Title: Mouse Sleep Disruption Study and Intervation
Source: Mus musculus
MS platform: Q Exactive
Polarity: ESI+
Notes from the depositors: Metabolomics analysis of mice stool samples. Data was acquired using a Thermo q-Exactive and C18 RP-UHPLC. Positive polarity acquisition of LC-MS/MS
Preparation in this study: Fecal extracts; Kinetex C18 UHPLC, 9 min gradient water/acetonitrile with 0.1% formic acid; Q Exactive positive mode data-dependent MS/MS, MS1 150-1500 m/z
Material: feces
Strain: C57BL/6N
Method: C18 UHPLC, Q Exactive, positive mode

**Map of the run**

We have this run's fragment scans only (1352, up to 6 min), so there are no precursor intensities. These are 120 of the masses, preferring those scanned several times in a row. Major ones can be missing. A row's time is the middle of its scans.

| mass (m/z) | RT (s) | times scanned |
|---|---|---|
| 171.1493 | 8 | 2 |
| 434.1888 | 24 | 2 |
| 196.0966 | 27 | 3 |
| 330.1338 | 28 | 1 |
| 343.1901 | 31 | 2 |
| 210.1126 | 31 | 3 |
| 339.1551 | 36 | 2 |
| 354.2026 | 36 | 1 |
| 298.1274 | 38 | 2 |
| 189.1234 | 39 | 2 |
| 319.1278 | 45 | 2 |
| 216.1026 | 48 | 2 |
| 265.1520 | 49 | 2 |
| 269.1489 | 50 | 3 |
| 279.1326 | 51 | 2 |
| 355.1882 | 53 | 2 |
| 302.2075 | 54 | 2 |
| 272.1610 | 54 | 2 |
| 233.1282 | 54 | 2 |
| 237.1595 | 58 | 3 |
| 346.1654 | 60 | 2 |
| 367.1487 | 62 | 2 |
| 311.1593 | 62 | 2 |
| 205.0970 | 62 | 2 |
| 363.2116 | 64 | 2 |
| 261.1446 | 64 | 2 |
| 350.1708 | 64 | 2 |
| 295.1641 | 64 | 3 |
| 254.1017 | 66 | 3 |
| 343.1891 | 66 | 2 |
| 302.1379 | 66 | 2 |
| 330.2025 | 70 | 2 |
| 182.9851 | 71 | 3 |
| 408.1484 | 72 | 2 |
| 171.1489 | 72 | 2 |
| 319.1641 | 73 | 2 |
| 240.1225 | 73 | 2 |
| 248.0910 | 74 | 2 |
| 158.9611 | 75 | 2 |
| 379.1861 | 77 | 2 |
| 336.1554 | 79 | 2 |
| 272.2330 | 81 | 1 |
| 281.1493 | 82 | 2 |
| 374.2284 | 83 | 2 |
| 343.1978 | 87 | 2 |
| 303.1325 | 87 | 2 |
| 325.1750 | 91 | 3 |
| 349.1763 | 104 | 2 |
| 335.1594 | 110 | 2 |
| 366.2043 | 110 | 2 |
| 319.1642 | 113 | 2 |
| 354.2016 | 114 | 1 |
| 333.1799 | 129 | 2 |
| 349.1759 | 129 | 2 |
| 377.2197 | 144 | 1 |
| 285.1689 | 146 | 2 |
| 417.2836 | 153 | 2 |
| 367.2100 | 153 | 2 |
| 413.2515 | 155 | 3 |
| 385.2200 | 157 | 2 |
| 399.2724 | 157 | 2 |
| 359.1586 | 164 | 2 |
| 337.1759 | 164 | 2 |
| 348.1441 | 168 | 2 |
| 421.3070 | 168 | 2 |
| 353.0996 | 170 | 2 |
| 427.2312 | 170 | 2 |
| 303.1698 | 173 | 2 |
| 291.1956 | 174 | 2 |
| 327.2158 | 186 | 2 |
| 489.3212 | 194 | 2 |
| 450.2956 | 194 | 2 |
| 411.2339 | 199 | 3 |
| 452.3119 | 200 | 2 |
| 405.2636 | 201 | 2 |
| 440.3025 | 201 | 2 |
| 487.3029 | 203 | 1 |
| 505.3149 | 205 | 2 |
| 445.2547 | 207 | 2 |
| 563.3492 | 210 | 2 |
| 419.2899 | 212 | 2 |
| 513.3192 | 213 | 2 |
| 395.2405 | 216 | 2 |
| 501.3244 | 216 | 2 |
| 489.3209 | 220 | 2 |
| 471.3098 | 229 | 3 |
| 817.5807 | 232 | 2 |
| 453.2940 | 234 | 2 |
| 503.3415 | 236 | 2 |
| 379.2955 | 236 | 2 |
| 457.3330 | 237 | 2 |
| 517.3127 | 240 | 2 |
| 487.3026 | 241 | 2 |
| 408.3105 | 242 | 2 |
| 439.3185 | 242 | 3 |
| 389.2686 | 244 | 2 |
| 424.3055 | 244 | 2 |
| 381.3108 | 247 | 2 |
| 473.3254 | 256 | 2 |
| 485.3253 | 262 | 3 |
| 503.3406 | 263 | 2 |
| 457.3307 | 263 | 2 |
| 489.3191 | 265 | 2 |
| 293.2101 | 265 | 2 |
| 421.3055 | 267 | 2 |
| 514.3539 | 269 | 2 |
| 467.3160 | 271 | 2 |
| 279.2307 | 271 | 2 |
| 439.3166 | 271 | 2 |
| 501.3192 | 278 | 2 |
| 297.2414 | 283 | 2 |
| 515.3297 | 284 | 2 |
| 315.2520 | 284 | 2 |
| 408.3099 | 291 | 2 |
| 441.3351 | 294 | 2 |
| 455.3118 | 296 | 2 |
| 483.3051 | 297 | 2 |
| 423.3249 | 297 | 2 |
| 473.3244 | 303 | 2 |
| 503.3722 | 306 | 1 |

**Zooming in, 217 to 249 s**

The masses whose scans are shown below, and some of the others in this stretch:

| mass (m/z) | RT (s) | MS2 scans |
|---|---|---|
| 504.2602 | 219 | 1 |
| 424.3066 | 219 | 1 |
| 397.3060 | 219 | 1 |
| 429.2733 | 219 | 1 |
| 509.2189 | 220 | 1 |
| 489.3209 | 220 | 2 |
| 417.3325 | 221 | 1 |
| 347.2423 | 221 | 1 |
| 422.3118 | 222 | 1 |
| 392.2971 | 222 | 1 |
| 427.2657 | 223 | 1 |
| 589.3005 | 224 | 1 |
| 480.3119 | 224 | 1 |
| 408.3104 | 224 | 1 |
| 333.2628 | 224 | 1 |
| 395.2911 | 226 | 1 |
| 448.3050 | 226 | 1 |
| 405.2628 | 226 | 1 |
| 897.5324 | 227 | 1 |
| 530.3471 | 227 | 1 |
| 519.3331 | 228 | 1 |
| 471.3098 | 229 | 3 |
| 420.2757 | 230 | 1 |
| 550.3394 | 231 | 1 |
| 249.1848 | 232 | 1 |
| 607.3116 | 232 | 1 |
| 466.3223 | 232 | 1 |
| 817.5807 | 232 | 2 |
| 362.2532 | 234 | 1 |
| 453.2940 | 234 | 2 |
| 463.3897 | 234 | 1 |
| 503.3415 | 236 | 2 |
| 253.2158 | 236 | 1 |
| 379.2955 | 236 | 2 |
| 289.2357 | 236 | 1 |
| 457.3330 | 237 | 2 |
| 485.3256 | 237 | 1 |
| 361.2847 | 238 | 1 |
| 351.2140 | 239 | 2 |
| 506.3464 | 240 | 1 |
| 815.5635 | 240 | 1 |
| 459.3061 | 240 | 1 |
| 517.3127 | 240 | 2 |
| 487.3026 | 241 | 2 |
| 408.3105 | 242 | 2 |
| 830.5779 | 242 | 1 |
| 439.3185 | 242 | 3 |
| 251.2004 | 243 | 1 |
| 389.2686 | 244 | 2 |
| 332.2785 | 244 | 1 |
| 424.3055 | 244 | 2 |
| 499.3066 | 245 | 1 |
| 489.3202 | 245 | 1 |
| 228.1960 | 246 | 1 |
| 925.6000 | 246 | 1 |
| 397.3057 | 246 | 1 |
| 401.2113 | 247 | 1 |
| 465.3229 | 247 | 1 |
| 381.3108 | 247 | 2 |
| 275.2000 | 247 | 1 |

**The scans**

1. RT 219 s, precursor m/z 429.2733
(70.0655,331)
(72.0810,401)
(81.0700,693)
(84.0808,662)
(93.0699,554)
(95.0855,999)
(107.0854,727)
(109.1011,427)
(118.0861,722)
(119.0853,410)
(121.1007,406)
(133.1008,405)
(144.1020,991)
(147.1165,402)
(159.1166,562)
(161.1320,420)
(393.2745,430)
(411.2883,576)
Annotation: Small ions: 161.1320 C12H17+, 159.1166 C12H15+, 147.1165 C11H15+, 133.1008 C10H13+, 121.1007 C9H13+, 119.0853 C9H11+, 118.0861 C5H12NO2+, 109.1011 C8H13+, 107.0854 C8H11+, 95.0855 C7H11+, 93.0699 C7H9+, 84.0808 C5H10N+, 81.0700 C6H9+, 72.0810 C4H10N+, 70.0655 C4H8N+. Commonly read as 84.0808 (lysine or pipecolate immonium), 70.0655 (proline immonium), though other structures fit. Candidate ion formulas, none certain: C25H37N2O4+, score 0.19. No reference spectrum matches.

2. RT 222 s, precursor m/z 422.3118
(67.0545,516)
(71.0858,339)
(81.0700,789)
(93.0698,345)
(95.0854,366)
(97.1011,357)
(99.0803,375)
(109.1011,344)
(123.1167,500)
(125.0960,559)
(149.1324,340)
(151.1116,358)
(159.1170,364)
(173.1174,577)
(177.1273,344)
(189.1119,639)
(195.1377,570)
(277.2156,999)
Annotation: Likely the lipid MG 18:1;O3 (C21H40O7, [M+NH4]+). (p = 0.84).
Fragment ions:
  277.2156: C18H29O2+
  195.1377: C12H19O2+
  189.1119: C9H17O4+
  177.1273: C12H17O+
  173.1174: C9H17O3+
  159.1170: C12H15+
  151.1116: C10H15O+
  149.1324: C11H17+
  125.0960: C8H13O+
  123.1167: C9H15+
  109.1011: C8H13+
  99.0803: C6H11O+
  97.1011: C7H13+
  95.0854: C7H11+
  93.0698: C7H9+
  81.0700: C6H9+
  71.0858: C5H11+
  67.0545: C5H7+

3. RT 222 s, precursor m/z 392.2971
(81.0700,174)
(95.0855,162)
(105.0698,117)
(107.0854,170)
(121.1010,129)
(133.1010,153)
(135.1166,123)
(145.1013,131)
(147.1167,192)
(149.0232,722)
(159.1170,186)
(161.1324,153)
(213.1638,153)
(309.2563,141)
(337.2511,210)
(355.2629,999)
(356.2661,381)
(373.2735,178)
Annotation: Small ions: 161.1324 C12H17+, 159.1170 C12H15+, 147.1167 C11H15+, 145.1013 C11H13+, 135.1166 C10H15+, 133.1010 C10H13+, 121.1010 C9H13+, 107.0854 C8H11+, 105.0698 C8H9+, 95.0855 C7H11+, 81.0700 C6H9+. Formula: undetermined. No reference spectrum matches.

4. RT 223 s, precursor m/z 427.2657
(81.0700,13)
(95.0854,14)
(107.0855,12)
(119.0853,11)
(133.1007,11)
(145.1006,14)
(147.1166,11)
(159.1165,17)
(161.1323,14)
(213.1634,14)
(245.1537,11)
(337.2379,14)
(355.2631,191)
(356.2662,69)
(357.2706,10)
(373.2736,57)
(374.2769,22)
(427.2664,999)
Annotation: Comes out with scan 2, and the two masses fit one molecule, C21H40O7, as [M+NH4]+ there and [M+Na]+ here. So this ion is probably C21H40NaO7+.

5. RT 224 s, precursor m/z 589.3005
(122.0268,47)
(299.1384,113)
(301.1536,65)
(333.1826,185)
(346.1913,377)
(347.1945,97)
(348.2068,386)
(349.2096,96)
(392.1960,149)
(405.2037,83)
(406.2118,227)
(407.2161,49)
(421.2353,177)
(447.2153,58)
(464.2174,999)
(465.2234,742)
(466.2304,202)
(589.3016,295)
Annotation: Likely formula C33H40N4O6 ([M+H]+, ion C33H41N4O6+). (p = 0.83). Class: Tetrapyrroles and derivatives.
Ranked candidates for C33H40N4O6 [M+H]+:
  CC=C1C(=CC2=NC(=Cc3[nH]c(CC4NC(=O)C(CC)=C4C)c(C)c3CCC(=O)O)C(CCC(=O)O)=C2C)NC(=O)C1C (in silico), p=10%
  something else, p=90%
Fragment ions:
  589.3016: C33H41N4O6+ precursor
  466.2304: C26H32N3O5+
  465.2234: C28H33O6+
  464.2174: C26H30N3O5+
  447.2153: C28H31O5+
  406.2118: C24H28N3O3+
  392.1960: C23H26N3O3+
  348.2068: C22H26N3O+
  346.1913: C22H24N3O+
  301.1536: C17H21N2O3+
  299.1384: C17H19N2O3+

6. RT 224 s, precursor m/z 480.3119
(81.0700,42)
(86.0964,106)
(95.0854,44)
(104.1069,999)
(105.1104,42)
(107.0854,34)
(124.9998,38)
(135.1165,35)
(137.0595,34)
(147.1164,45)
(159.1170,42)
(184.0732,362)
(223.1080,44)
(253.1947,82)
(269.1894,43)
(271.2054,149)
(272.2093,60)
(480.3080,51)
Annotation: A weak lead: LPC 15:1, C23H46NO7P, [M+H]+. (p = 0.51).
Fragment ions:
  480.3080: C23H47NO7P+ precursor
  253.1947: C19H25+
  223.1080: C9H20O4P+
  184.0732: C5H15NO4P+
  159.1170: C12H15+
  147.1164: C11H15+
  104.1069: C5H14NO+
  95.0854: C7H11+
  86.0964: C5H12N+
  81.0700: C6H9+

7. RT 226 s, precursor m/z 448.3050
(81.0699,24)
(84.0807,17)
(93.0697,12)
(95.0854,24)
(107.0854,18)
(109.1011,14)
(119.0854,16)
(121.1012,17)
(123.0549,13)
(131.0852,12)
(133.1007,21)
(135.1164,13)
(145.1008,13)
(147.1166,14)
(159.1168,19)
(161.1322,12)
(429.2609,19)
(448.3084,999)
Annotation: Best ion formula, uncertain: C26H42NO5+. This scan alone may not settle the call. (p = 0.77).
Fragment ions:
  448.3084: C26H42NO5+ precursor
  161.1322: C12H17+
  159.1168: C12H15+
  147.1166: C11H15+
  145.1008: C11H13+
  135.1164: C10H15+
  133.1007: C10H13+
  131.0852: C10H11+
  121.1012: C9H13+
  119.0854: C9H11+
  109.1011: C8H13+
  107.0854: C8H11+
  95.0854: C7H11+
  93.0697: C7H9+
  84.0807: C5H10N+
  81.0699: C6H9+

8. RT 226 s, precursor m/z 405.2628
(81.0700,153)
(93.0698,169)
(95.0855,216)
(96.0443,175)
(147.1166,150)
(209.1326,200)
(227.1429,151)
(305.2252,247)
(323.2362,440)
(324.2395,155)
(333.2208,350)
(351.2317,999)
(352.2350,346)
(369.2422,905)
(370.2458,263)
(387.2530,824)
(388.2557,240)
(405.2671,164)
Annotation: Likely formula C24H36O5 ([M+H]+, ion C24H37O5+). (p = 0.83). Class: Steroids and steroid derivatives.
Ranked candidates for C24H36O5 [M+H]+:
  12alpha-hydroxy-3,7-diketocholanic acid, CC(CCC(=O)O)C1CCC2C3C(=O)CC4CC(=O)CCC4(C)C3CC(O)C12C, p=15%
  3alpha,12alpha-Dihydroxy-6-oxo-5beta-chol-7-en-24-oic Acid, CC(CCC(=O)O)C1CCC2C3=CC(=O)C4CC(O)CCC4(C)C3CC(O)C21C, p=9%
  6,7-diketolithocholic acid, CC(CCC(=O)O)C1CCC2C3C(=O)C(=O)C4CC(O)CCC4(C)C3CCC12C, p=4%
  3alpha-Hydroxy-1,7-dioxo-5beta-cholan-24-oic Acid, CC(CCC(=O)O)C1CCC2C3C(=O)CC4CC(O)CC(=O)C4(C)C3CCC12C, p=4%
  2beta,3beta-Dihydroxy-6-oxo-5alpha-chol-7-en-24-oic acid, CC(CCC(=O)O)C1CCC2C3=CC(=O)C4CC(O)C(O)CC4(C)C3CCC21C, p=3%
  something else, p=65%
Fragment ions:
  405.2671: C24H37O5+ precursor
  387.2530: C24H35O4+
  369.2422: C24H33O3+
  351.2317: C24H31O2+
  333.2208: C24H29O+
  323.2362: C23H31O+
  305.2252: C23H29+
  227.1429: C16H19O+
  209.1326: C16H17+
  147.1166: C11H15+
  95.0855: C7H11+
  93.0698: C7H9+
  81.0700: C6H9+

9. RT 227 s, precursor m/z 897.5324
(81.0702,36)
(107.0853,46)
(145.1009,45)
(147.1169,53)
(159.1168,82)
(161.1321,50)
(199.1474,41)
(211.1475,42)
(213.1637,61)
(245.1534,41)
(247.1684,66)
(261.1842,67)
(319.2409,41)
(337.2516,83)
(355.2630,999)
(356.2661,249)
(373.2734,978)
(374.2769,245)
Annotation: Small ions: 159.1168 C12H15+, 147.1169 C11H15+. Formula: undetermined. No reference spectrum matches.

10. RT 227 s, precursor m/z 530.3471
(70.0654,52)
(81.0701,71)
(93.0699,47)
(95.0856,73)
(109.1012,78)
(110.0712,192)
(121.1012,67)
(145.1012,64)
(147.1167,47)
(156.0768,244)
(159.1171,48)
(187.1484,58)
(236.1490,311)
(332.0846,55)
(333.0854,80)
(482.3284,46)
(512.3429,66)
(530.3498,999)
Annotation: Small ions: 159.1171 C12H15+, 147.1167 C11H15+, 145.1012 C11H13+, 121.1012 C9H13+, 109.1012 C8H13+, 95.0856 C7H11+, 93.0699 C7H9+, 81.0701 C6H9+, 70.0654 C4H8N+. Commonly read as 70.0654 (proline immonium), though other structures fit. Formula: undetermined. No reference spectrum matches.

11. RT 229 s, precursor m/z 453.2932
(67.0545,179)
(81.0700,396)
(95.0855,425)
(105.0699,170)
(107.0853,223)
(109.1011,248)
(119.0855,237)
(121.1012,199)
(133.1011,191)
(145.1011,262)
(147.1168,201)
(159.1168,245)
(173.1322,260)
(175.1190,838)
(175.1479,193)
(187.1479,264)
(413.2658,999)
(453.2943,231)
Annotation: Best ion formula, uncertain: C24H41N2O6+. This scan alone may not settle the call. (p = 0.80).
Fragment ions:
  453.2943: C24H41N2O6+ precursor
  413.2658: C21H37N2O6+
  187.1479: C14H19+
  175.1479: C13H19+
  173.1322: C13H17+
  159.1168: C12H15+
  147.1168: C11H15+
  145.1011: C11H13+
  133.1011: C10H13+
  121.1012: C9H13+
  119.0855: C9H11+
  109.1011: C8H13+
  107.0853: C8H11+
  105.0699: C8H9+
  95.0855: C7H11+
  81.0700: C6H9+
  67.0545: C5H7+

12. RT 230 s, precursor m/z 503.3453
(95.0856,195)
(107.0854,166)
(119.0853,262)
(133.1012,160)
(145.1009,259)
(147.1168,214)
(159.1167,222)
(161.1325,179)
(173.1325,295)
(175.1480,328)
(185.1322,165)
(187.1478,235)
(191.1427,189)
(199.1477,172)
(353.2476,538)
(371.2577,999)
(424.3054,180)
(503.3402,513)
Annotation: Small ions: 173.1325 C13H17+, 161.1325 C12H17+, 159.1167 C12H15+, 147.1168 C11H15+, 145.1009 C11H13+, 133.1012 C10H13+, 119.0853 C9H11+, 107.0854 C8H11+, 95.0856 C7H11+. Candidate ion formulas, none certain: C29H47N2O5+, score 0.13. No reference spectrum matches.

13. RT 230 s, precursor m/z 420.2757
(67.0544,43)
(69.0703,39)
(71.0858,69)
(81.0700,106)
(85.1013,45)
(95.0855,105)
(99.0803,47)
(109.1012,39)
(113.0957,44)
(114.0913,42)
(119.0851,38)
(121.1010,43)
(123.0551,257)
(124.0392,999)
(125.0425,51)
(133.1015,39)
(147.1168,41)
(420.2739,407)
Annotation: Best ion formula, uncertain: C24H38NO5+. This scan alone may not settle the call. (p = 0.77).
Fragment ions:
  420.2739: C24H38NO5+ precursor
  147.1168: C11H15+
  121.1010: C9H13+
  113.0957: C7H13O+
  99.0803: C6H11O+
  95.0855: C7H11+
  85.1013: C6H13+
  81.0700: C6H9+
  71.0858: C5H11+
  67.0544: C5H7+

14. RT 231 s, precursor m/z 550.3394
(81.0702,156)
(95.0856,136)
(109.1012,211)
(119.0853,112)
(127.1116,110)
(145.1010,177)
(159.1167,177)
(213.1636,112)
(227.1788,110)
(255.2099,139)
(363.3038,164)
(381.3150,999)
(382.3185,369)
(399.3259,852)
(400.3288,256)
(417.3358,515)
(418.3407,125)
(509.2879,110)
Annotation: Likely formula C27H48O8S ([M+NH4]+, ion C27H52NO8S+).

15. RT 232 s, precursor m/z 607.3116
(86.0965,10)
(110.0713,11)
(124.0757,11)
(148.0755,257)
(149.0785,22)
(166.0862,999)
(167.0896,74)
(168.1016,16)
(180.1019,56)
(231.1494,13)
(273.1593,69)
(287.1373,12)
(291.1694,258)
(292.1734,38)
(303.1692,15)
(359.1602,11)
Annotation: Best ion formula, uncertain: C33H43N4O7+. (p = 0.88). Class: Tetrapyrroles and derivatives.
Fragment ions:
  291.1694: C16H23N2O3+
  273.1593: C16H21N2O2+
  180.1019: C10H14NO2+
  166.0862: C9H12NO2+
  148.0755: C9H10NO+

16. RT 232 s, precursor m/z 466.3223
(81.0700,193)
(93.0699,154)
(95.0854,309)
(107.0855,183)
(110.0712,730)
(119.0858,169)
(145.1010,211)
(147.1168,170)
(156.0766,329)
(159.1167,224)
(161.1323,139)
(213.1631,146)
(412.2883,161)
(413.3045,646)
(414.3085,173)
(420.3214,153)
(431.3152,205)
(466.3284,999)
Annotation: Best ion formula, uncertain: C25H44N3O5+. (p = 0.53).
Ranked candidates for C25H43N3O5 [M+H]+:
  O=C(O)CCCCCCCCCCCCCCCCCC(=O)NC(Cc1cnc[nH]1)C(=O)O (in silico), p=10%
  something else, p=90%
Fragment ions:
  466.3284: C25H44N3O5+ precursor
  431.3152: C25H41N3O3+•
  420.3214: C24H42N3O3+
  413.3045: C25H39N3O2+•
  213.1631: C16H21+
  161.1323: C12H17+
  159.1167: C12H15+
  156.0766: C6H10N3O2+
  147.1168: C11H15+
  145.1010: C11H13+
  119.0858: C9H11+
  110.0712: C5H8N3+
  107.0855: C8H11+
  95.0854: C7H11+
  93.0699: C7H9+
  81.0700: C6H9+

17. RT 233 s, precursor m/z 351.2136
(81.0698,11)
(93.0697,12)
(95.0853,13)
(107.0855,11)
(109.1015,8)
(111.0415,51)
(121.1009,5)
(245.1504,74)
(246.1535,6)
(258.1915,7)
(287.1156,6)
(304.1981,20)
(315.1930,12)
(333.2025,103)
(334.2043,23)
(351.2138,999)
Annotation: Likely formula C18H32O5 ([M+Na]+, ion C18H32NaO5+). (p = 0.84).
Fragment ions:
  351.2138: C18H32NaO5+ precursor
  333.2025: C18H30NaO4+
  245.1504: C14H22NaO2+
  121.1009: C9H13+
  111.0415: C4H8NaO2+
  109.1015: C8H13+
  107.0855: C8H11+
  95.0853: C7H11+
  93.0697: C7H9+
  81.0698: C6H9+

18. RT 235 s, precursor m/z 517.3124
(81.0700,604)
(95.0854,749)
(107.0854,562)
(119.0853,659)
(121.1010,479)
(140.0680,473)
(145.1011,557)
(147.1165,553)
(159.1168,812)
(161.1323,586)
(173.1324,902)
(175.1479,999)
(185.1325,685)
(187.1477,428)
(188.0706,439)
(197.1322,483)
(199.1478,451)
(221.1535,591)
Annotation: Likely formula C30H44O7 ([M+H]+, ion C30H45O7+). (p = 0.89).
Fragment ions:
  221.1535: C14H21O2+
  199.1478: C15H19+
  197.1322: C15H17+
  187.1477: C14H19+
  185.1325: C14H17+
  175.1479: C13H19+
  173.1324: C13H17+
  161.1323: C12H17+
  159.1168: C12H15+
  147.1165: C11H15+
  145.1011: C11H13+
  121.1010: C9H13+
  119.0853: C9H11+
  107.0854: C8H11+
  95.0854: C7H11+
  81.0700: C6H9+

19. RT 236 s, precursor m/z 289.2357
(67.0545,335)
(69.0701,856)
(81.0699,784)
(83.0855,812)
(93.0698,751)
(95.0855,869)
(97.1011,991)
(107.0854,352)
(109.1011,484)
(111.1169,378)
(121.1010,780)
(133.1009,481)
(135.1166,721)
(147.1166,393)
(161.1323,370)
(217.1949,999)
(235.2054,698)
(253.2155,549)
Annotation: Likely formula C16H32O4 ([M+H]+, ion C16H33O4+). (p = 1.00).
Ranked candidates for C16H32O4 [M+H]+:
  10,16-dihydroxyhexadecanoic acid, O=C(O)CCCCCCCCC(O)CCCCCCO, p=13%
  9,16-dihydroxy-palmitic acid, O=C(O)CCCCCCCC(O)CCCCCCCO, p=5%
  11,16-dihydroxyhexadecanoic acid, O=C(O)CCCCCCCCCC(O)CCCCCO, p=3%
  something else, p=79%
Fragment ions:
  253.2155: C16H29O2+
  235.2054: C16H27O+
  217.1949: C16H25+
  147.1166: C11H15+
  135.1166: C10H15+
  133.1009: C10H13+
  121.1010: C9H13+
  111.1169: C8H15+
  109.1011: C8H13+
  107.0854: C8H11+
  97.1011: C7H13+
  95.0855: C7H11+
  93.0698: C7H9+
  83.0855: C6H11+
  81.0699: C6H9+
  69.0701: C5H9+
  67.0545: C5H7+

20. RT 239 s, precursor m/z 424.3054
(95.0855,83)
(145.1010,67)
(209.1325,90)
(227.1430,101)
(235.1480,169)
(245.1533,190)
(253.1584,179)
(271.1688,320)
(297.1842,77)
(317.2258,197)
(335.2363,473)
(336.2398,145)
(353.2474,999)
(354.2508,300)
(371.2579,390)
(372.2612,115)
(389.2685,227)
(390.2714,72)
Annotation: [M+NH4]+ of C24H38O5; best candidate, uncertain: 7-Ketodeoxycholic acid, CC(CCC(=O)O)C1CCC2C3C(=O)CC4CC(O)CCC4(C)C3CC(O)C12C. (p = 0.67).
Ranked candidates for C24H38O5 [M+NH4]+:
  7-Ketodeoxycholic acid, CC(CCC(=O)O)C1CCC2C3C(=O)CC4CC(O)CCC4(C)C3CC(O)C12C, p=67%
  something else, p=33%
Fragment ions:
  389.2685: C24H37O4+
  371.2579: C24H35O3+
  353.2474: C24H33O2+
  335.2363: C24H31O+
  227.1430: C16H19O+
  209.1325: C16H17+
  145.1010: C11H13+
  95.0855: C7H11+

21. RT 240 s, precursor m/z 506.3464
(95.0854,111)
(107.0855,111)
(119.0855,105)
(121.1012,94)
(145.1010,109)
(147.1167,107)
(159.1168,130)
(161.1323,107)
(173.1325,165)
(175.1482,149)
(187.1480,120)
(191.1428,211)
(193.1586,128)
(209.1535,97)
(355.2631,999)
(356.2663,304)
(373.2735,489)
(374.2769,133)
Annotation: Likely formula C29H44O6 ([M+NH4]+, ion C29H48NO6+). (p = 0.88).
Fragment ions:
  373.2735: C24H37O3+
  355.2631: C24H35O2+
  209.1535: C13H21O2+
  193.1586: C13H21O+
  191.1428: C13H19O+
  187.1480: C14H19+
  175.1482: C13H19+
  173.1325: C13H17+
  161.1323: C12H17+
  159.1168: C12H15+
  147.1167: C11H15+
  145.1010: C11H13+
  121.1012: C9H13+
  119.0855: C9H11+
  107.0855: C8H11+
  95.0854: C7H11+

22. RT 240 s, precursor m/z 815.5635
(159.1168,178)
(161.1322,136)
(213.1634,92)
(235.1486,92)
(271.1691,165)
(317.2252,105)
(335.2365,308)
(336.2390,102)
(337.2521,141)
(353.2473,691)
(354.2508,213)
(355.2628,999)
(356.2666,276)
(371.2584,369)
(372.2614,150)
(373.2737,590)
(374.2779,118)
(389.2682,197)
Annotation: Small ions: 161.1322 C12H17+, 159.1168 C12H15+. Formula: undetermined. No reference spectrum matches.

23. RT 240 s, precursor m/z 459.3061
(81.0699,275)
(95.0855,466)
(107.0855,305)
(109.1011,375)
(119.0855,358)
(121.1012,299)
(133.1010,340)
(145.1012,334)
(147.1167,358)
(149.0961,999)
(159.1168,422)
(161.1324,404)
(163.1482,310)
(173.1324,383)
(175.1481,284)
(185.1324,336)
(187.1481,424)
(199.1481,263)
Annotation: Best ion formula, uncertain: C28H43O5+. This scan alone may not settle the call. (p = 0.76).
Fragment ions:
  199.1481: C15H19+
  187.1481: C14H19+
  185.1324: C14H17+
  175.1481: C13H19+
  173.1324: C13H17+
  163.1482: C12H19+
  161.1324: C12H17+
  159.1168: C12H15+
  149.0961: C10H13O+
  147.1167: C11H15+
  145.1012: C11H13+
  133.1010: C10H13+
  121.1012: C9H13+
  119.0855: C9H11+
  109.1011: C8H13+
  107.0855: C8H11+
  95.0855: C7H11+
  81.0699: C6H9+

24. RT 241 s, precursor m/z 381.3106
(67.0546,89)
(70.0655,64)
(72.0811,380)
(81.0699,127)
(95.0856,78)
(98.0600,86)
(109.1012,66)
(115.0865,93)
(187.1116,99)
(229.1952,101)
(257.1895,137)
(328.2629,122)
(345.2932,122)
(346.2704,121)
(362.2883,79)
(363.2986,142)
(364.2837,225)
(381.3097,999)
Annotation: Likely formula C22H40N2O3 ([M+H]+, ion C22H41N2O3+). This scan alone may not settle the call. (p = 0.83).
Fragment ions:
  381.3097: C22H41N2O3+ precursor
  364.2837: C22H38NO3+
  363.2986: C22H39N2O2+
  328.2629: C22H34NO+
  187.1116: C13H15O+
  115.0865: C5H11N2O+
  109.1012: C8H13+
  98.0600: C5H8NO+
  95.0856: C7H11+
  81.0699: C6H9+
  72.0811: C4H10N+
  70.0655: C4H8N+
  67.0546: C5H7+

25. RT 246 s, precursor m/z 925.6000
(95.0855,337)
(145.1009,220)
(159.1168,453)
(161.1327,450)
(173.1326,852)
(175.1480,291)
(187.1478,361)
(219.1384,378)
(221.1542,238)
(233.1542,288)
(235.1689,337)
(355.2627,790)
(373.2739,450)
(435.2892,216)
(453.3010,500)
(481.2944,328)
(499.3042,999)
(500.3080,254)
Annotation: Small ions: 173.1326 C13H17+, 161.1327 C12H17+, 159.1168 C12H15+, 145.1009 C11H13+, 95.0855 C7H11+. Formula: undetermined. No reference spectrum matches.

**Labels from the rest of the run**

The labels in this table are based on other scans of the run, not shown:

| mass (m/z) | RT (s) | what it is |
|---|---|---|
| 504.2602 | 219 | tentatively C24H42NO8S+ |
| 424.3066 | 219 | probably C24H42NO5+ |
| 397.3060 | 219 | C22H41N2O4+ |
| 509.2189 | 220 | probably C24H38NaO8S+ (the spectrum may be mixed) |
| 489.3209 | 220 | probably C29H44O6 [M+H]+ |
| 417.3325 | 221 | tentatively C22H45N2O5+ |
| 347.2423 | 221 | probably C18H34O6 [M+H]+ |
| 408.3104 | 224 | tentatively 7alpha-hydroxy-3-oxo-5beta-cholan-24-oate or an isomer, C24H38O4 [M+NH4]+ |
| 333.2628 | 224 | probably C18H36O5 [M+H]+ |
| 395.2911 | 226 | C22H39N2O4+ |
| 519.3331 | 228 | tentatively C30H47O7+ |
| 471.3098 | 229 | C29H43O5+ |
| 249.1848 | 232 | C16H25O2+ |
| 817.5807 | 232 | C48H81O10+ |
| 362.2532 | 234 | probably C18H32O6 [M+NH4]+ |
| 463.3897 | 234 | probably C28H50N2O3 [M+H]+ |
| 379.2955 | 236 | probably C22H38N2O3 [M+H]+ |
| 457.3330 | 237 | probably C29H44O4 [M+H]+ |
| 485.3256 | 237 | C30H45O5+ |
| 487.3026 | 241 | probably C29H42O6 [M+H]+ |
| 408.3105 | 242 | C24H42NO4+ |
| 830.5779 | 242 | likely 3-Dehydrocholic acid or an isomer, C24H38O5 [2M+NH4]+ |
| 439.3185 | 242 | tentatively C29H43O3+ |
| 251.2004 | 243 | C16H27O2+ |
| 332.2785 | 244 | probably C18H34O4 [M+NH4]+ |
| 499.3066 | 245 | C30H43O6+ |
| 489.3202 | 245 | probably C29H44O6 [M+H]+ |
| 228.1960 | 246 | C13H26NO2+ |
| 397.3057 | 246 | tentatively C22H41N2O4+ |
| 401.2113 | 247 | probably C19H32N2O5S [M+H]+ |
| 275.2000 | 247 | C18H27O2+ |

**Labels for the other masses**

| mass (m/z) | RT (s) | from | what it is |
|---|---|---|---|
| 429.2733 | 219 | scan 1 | unknown |
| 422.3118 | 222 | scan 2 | likely MG 18:1;O3, C21H40O7 [M+NH4]+ |
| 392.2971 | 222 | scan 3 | unknown |
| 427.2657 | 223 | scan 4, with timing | probably [M+Na]+ of the molecule that gives 422.3118 (likely MG 18:1;O3) |
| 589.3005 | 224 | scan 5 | probably C33H40N4O6 [M+H]+ |
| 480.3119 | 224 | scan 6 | tentatively LPC 15:1, C23H46NO7P [M+H]+ |
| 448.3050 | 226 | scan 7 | tentatively C26H42NO5+ |
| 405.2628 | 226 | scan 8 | probably C24H36O5 [M+H]+ |
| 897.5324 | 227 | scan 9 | unknown |
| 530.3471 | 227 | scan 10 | unknown |
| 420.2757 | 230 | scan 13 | tentatively C24H38NO5+ |
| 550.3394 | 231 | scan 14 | probably C27H48O8S [M+NH4]+ |
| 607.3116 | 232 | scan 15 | tentatively C33H43N4O7+ |
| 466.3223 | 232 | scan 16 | tentatively C25H44N3O5+ |
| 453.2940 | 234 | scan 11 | tentatively C24H41N2O6+ |
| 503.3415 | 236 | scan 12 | unknown |
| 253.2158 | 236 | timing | probably [M+H-2H2O]+ of the molecule that gives 289.2357 (C16H32O4) |
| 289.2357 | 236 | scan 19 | probably C16H32O4 [M+H]+ |
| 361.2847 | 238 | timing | probably [M+H-H2O]+ of the molecule that gives 379.2955 (C22H38N2O3) |
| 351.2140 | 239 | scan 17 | probably C18H32O5 [M+Na]+ |
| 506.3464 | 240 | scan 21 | probably C29H44O6 [M+NH4]+ |
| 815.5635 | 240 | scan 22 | unknown |
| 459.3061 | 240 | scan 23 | tentatively C28H43O5+ |
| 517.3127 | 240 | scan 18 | probably C30H44O7 [M+H]+ |
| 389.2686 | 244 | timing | probably [M+H-H2O]+ of the molecule that gives 830.5779 (likely 3-Dehydrocholic acid or an isomer) |
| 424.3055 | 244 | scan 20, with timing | tentatively 7-Ketodeoxycholic acid, C24H38O5 [M+NH4]+, though it may just be [M+NH4]+ of the molecule that gives 830.5779 (likely 3-Dehydrocholic acid or an isomer) |
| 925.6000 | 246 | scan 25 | unknown |
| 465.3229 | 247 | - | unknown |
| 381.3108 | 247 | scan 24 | probably C22H40N2O3 [M+H]+ |

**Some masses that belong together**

- At 222 s, 2 masses probably come from one molecule, likely MG 18:1;O3 (C21H40O7): 422.3118 [M+NH4]+ and 427.2657 [M+Na]+.
- At 236 s, 2 masses probably come from one molecule, C22H38N2O3: 379.2955 [M+H]+ and 361.2847 [M+H-H2O]+.
- At 236 s, 2 masses probably come from one molecule, C16H32O4: 289.2357 [M+H]+ and 253.2158 [M+H-2H2O]+.
- At 242 s, 2 masses probably come from one molecule, likely 3-Dehydrocholic acid or an isomer (C24H38O5): 830.5779 [2M+NH4]+ and 389.2686 [M+H-H2O]+.